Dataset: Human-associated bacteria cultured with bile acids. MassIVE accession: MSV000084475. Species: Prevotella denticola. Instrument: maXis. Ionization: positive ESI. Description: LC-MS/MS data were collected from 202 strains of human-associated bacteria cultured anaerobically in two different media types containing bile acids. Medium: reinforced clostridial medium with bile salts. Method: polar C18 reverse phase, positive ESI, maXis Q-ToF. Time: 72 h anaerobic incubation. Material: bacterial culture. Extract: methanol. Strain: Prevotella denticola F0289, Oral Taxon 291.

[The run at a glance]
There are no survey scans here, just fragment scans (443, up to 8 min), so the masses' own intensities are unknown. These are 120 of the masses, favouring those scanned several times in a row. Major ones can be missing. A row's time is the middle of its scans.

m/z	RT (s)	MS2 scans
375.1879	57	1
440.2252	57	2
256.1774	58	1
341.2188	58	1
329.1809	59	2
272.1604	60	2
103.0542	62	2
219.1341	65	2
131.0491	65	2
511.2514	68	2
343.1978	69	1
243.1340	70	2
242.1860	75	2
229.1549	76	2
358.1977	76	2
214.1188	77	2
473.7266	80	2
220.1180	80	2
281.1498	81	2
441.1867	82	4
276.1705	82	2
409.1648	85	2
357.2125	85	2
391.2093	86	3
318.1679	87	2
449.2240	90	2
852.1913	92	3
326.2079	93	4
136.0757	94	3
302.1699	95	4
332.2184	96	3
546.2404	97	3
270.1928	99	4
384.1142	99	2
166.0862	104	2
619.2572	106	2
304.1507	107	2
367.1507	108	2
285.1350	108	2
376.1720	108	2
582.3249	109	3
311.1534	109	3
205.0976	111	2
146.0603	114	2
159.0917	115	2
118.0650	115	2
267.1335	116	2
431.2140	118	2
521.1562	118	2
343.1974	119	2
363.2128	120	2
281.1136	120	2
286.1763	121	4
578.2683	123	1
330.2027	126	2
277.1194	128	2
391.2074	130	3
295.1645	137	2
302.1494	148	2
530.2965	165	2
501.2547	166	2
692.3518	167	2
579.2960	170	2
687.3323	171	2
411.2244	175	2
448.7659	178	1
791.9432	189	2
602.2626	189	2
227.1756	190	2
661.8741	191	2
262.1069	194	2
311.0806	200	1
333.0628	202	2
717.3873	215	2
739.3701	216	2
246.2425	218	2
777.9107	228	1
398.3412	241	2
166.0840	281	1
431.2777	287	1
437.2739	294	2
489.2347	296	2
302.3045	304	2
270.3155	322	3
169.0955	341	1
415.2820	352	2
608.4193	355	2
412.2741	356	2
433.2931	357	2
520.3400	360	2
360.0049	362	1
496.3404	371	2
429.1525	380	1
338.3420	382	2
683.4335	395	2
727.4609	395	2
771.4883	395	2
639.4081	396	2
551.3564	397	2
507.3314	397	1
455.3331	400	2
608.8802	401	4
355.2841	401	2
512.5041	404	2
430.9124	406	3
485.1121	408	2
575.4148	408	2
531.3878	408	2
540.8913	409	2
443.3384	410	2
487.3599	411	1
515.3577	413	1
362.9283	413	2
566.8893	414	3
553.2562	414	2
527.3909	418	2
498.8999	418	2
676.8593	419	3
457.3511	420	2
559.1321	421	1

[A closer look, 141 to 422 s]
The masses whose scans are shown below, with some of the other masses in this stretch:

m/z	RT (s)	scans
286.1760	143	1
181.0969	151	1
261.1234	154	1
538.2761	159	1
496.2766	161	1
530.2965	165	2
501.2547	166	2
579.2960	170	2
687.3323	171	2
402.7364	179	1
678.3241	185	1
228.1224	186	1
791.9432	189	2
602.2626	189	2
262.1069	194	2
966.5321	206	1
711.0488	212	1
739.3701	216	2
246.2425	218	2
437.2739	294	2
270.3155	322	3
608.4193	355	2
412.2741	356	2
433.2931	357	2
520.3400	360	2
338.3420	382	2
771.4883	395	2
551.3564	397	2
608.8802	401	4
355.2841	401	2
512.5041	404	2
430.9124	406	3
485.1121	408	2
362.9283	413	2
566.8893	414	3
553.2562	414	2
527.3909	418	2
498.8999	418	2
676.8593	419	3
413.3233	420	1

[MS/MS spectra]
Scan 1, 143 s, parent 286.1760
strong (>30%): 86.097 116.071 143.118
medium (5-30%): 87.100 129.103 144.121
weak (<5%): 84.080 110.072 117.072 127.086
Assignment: Ion C13H24N3O4+, likely [M+H]+ of C13H23N3O4; structure open.
Candidates for C13H23N3O4 [M+H]+, with the chance of each: Gly-Leu-Pro, CC(C)CC(NC(=O)CN)C(=O)N1CCCC1C(=O)O 0.26; Gly-Ile-Pro, CCC(C)C(NC(=O)CN)C(=O)N1CCCC1C(=O)O 0.11; CC(C)CC(N)C(=O)NCC(=O)N1CCCC1C(=O)O 0.05; none of these 0.58
Peak assignments: 143.118 C7H15N2O+; 129.103 C6H13N2O+; 116.071 C5H10NO2+; 86.097 C5H12N+

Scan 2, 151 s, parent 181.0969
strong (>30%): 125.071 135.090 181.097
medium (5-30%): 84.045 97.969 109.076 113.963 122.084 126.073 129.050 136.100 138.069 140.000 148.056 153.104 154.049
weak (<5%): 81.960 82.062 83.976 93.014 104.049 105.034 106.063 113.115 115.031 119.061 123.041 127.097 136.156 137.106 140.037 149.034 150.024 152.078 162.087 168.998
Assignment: Ion formula C9H13N2O2+; adduct and structure open.
Peak assignments: 181.097 C9H13N2O2+ precursor; 136.100 C8H12N2+•; 125.071 C6H9N2O+; 122.084 C7H10N2+•; 119.061 C7H7N2+; 109.076 C6H9N2+; 105.034 C7H5O+; 84.045 C4H6NO+

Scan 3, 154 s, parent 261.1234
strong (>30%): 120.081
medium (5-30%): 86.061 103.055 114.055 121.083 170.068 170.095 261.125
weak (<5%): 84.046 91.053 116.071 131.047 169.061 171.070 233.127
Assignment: C14H16N2O3, [M+H]+: cyclo(Phe-4-Hyp) or an isomer (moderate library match). O=C1NC(Cc2ccccc2)C(=O)N2CC(O)CC12.
Peak assignments: 261.125 C14H17N2O3+ precursor; 233.127 C13H17N2O2+; 170.068 C7H10N2O3+•; 120.081 C8H10N+; 114.055 C5H8NO2+; 103.055 C8H7+

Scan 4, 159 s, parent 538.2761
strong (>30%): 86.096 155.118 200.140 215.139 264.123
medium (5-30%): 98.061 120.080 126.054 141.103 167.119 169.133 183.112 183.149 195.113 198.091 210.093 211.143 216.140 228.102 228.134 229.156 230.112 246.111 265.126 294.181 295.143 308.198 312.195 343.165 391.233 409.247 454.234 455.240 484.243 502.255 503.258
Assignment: Ion C26H40N3O9+, likely [M+H]+ of C26H39N3O9; structure open.
Candidates for C26H39N3O9 [M+H]+, with the chance of each: CCC(C)C(NC(=O)C1CCCN1C(=O)C(Cc1ccccc1)NCC(=O)C(O)C(O)C(O)CO)C(=O)O (in silico) 0.06; CC(C)CC(NC(=O)C1CCCN1C(=O)C(Cc1ccccc1)NCC(=O)C(O)C(O)C(O)CO)C(=O)O (in silico) 0.06; none of these 0.88
Peak assignments: 502.255 C26H36N3O7+; 484.243 C26H34N3O6+; 455.240 C22H35N2O8+; 454.234 C25H32N3O5+; 409.247 C25H33N2O3+; 391.233 C19H35O8+; 343.165 C19H23N2O4+; 312.195 C20H26NO2+; 295.143 C18H19N2O2+; 294.181 C15H24N3O3+; 264.123 C14H18NO4+; 246.111 C14H16NO3+; 230.112 C9H16N3O4+; 229.156 C11H21N2O3+; 228.134 C10H18N3O3+; 228.102 C14H14NO2+; 215.139 C10H19N2O3+; 211.143 C11H19N2O2+; 200.140 C9H18N3O2+; 198.091 C13H12NO+; 195.113 C10H15N2O2+; 183.149 C10H19N2O+; 183.112 C9H15N2O2+; 169.133 C9H17N2O+; 167.119 C9H15N2O+; 155.118 C8H15N2O+; 141.103 C7H13N2O+; 126.054 C6H8NO2+; 120.080 C8H10N+; 98.061 C5H8NO+; 86.096 C5H12N+

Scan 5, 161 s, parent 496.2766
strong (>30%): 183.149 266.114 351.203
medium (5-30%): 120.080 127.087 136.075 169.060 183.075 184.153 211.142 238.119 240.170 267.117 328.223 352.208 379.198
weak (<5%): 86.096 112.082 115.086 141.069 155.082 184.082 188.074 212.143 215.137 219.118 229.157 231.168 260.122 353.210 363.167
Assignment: Ion C23H38N5O7+, likely [M+H]+ of C23H37N5O7; structure open.
Candidates for C23H37N5O7 [M+H]+, with the chance of each: CCC(C)C(NC(=O)C1CCCN1C(=O)CNC(=O)C1CCC(=O)N1)C(=O)NC(C(=O)O)C(C)C (in silico) 0.15; CC(C)CC(NC(=O)C1CCCN1C(=O)CNC(=O)C1CCC(=O)N1)C(=O)NC(C(=O)O)C(C)C (in silico) 0.04; none of these 0.81
Peak assignments: 379.198 C18H27N4O5+; 351.203 C17H27N4O4+; 328.223 C16H30N3O4+; 266.114 C12H16N3O4+; 240.170 C12H22N3O2+; 238.119 C11H16N3O3+; 183.149 C10H19N2O+; 183.075 C6H9N5O2+•; 169.060 C7H9N2O3+; 155.082 C7H11N2O2+; 136.075 C8H10NO+; 127.087 C6H11N2O+; 86.096 C5H12N+

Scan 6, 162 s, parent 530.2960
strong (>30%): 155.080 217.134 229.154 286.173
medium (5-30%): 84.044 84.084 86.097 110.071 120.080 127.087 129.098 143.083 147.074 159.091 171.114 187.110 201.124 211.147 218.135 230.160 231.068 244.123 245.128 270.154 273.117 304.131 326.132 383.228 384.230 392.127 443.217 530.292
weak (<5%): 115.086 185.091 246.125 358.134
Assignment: Ion C27H40N5O6+, likely [M+H]+ of C27H39N5O6; structure open.
Candidates for C27H39N5O6 [M+H]+, with the chance of each: CCC(C)C(NC(=O)C1CCCN1C(=O)CNC(=O)C1CCCN1C(=O)C(N)Cc1ccccc1)C(=O)O 0.38; CC(C)CC(NC(=O)C1CCCN1C(=O)CNC(=O)C1CCCN1C(=O)C(N)Cc1ccccc1)C(=O)O (in silico) 0.12; none of these 0.50
Peak assignments: 530.292 C27H40N5O6+ precursor; 443.217 C24H31N2O6+; 383.228 C18H31N4O5+; 286.173 C8H24N5O6+; 245.128 C14H17N2O2+; 229.154 C11H21N2O3+; 217.134 C13H17N2O+; 201.124 C9H17N2O3+; 185.091 C8H13N2O3+; 159.091 C10H11N2+; 155.080 C5H9N5O+•; 127.087 C6H11N2O+; 110.071 C5H8N3+; 86.097 C5H12N+; 84.044 C4H6NO+

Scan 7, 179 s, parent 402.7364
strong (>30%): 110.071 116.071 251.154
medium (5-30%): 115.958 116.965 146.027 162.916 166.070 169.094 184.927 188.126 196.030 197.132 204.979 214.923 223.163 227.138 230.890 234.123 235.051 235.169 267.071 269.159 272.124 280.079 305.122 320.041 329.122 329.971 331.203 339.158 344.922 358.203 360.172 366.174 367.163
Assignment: Small ions: 116.071 C5H10NO2+.

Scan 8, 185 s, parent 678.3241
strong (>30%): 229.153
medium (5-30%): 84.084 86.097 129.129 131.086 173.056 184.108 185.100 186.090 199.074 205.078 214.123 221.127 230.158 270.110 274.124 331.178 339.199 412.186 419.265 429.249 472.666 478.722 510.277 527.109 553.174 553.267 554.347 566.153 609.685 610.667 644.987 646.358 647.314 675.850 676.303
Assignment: Small ions: 131.086 C10H11+, 86.097 C5H12N+. Commonly read as 86.097 (leucine or isoleucine immonium), though other structures fit.

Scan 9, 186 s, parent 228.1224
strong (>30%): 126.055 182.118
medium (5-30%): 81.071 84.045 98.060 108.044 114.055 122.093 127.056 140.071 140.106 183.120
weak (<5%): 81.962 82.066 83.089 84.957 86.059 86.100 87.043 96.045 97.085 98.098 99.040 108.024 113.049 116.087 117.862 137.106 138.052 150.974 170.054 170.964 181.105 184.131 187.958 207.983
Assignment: Ion C11H18NO4+, likely [M+H]+ of C11H17NO4; structure open.
Peak assignments: 182.118 C10H16NO2+; 140.106 C8H14NO+; 140.071 C7H10NO2+; 126.055 C6H8NO2+; 114.055 C5H8NO2+; 108.044 C6H6NO+; 98.060 C5H8NO+; 84.045 C4H6NO+

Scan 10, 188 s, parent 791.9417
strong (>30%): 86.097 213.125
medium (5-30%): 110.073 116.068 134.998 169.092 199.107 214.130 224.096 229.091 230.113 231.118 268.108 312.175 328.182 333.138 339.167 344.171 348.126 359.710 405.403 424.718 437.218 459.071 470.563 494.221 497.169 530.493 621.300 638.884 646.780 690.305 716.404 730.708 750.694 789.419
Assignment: Small ions: 86.097 C5H12N+. Commonly read as 86.097 (leucine or isoleucine immonium), though other structures fit.

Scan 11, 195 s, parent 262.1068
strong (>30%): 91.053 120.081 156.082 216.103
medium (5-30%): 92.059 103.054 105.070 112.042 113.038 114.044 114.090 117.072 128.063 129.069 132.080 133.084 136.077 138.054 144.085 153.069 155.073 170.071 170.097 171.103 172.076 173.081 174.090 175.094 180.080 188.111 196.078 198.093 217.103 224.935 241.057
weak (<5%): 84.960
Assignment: Ion C14H16NO4+, likely [M+H]+ of C14H15NO4; structure open.
Peak assignments: 216.103 C13H14NO2+; 180.080 C13H10N+; 174.090 C11H12NO+; 173.081 C8H13O4+; 172.076 C11H10NO+; 170.097 C12H12N+; 156.082 C11H10N+; 155.073 C11H9N+•; 153.069 C12H9+; 138.054 C7H8NO2+; 132.080 C9H10N+; 129.069 C10H9+; 120.081 C8H10N+; 114.090 C6H12NO+; 113.038 C9H5+; 105.070 C8H9+; 103.054 C8H7+; 91.053 C7H7+

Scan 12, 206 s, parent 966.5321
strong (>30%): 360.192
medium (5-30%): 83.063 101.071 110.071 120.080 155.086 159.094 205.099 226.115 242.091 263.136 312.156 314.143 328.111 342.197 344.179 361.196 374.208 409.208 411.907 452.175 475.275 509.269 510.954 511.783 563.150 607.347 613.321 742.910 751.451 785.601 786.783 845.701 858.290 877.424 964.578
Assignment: Small ions: 155.086 C12H11+, 120.080 C8H10N+, 110.071 C5H8N3+, 101.071 C4H9N2O+. Commonly read as 110.071 (histidine immonium), though other structures fit.

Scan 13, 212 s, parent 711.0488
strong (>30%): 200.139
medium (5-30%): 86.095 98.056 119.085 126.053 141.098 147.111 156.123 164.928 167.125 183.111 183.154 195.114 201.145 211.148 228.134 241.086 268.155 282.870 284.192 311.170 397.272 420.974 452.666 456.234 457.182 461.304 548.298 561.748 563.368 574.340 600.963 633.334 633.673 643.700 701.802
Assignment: Small ions: 119.085 C9H11+, 86.095 C5H12N+. Commonly read as 86.095 (leucine or isoleucine immonium), though other structures fit.

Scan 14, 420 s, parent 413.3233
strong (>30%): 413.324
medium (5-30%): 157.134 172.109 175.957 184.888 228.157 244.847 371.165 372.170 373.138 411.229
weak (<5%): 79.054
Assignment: Small ions: 157.134 C8H17N2O+, 79.054 C6H7+.

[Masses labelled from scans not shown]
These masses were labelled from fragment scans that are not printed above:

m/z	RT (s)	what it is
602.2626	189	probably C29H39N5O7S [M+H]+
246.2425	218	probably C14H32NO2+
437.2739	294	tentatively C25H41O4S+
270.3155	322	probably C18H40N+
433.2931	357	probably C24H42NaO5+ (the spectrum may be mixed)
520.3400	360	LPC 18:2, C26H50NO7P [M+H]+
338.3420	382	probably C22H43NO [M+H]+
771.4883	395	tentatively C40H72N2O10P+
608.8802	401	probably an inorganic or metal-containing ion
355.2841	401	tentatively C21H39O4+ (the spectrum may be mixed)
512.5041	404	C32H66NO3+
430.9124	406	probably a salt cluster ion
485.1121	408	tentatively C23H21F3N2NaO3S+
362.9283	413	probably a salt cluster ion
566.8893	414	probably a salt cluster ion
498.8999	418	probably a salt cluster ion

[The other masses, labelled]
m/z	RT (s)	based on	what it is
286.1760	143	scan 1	probably C13H23N3O4 [M+H]+
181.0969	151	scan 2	C9H13N2O2+
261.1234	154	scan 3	tentatively cyclo(Phe-4-Hyp) or an isomer, C14H16N2O3 [M+H]+
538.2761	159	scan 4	probably C26H39N3O9 [M+H]+
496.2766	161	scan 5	probably C23H37N5O7 [M+H]+
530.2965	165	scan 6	probably C27H39N5O6 [M+H]+
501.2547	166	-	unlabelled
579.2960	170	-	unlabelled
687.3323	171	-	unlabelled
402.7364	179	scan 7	unlabelled
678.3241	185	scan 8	unlabelled
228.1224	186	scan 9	probably C11H17NO4 [M+H]+
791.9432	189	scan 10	unlabelled
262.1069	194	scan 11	probably C14H15NO4 [M+H]+
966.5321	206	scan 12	unlabelled
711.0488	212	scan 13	unlabelled
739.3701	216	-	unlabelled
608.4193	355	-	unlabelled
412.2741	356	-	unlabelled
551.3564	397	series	likely an ethoxylated polymer, one of a series 44.026 Da apart in neutral mass
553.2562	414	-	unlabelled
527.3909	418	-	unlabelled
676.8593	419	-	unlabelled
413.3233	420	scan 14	unlabelled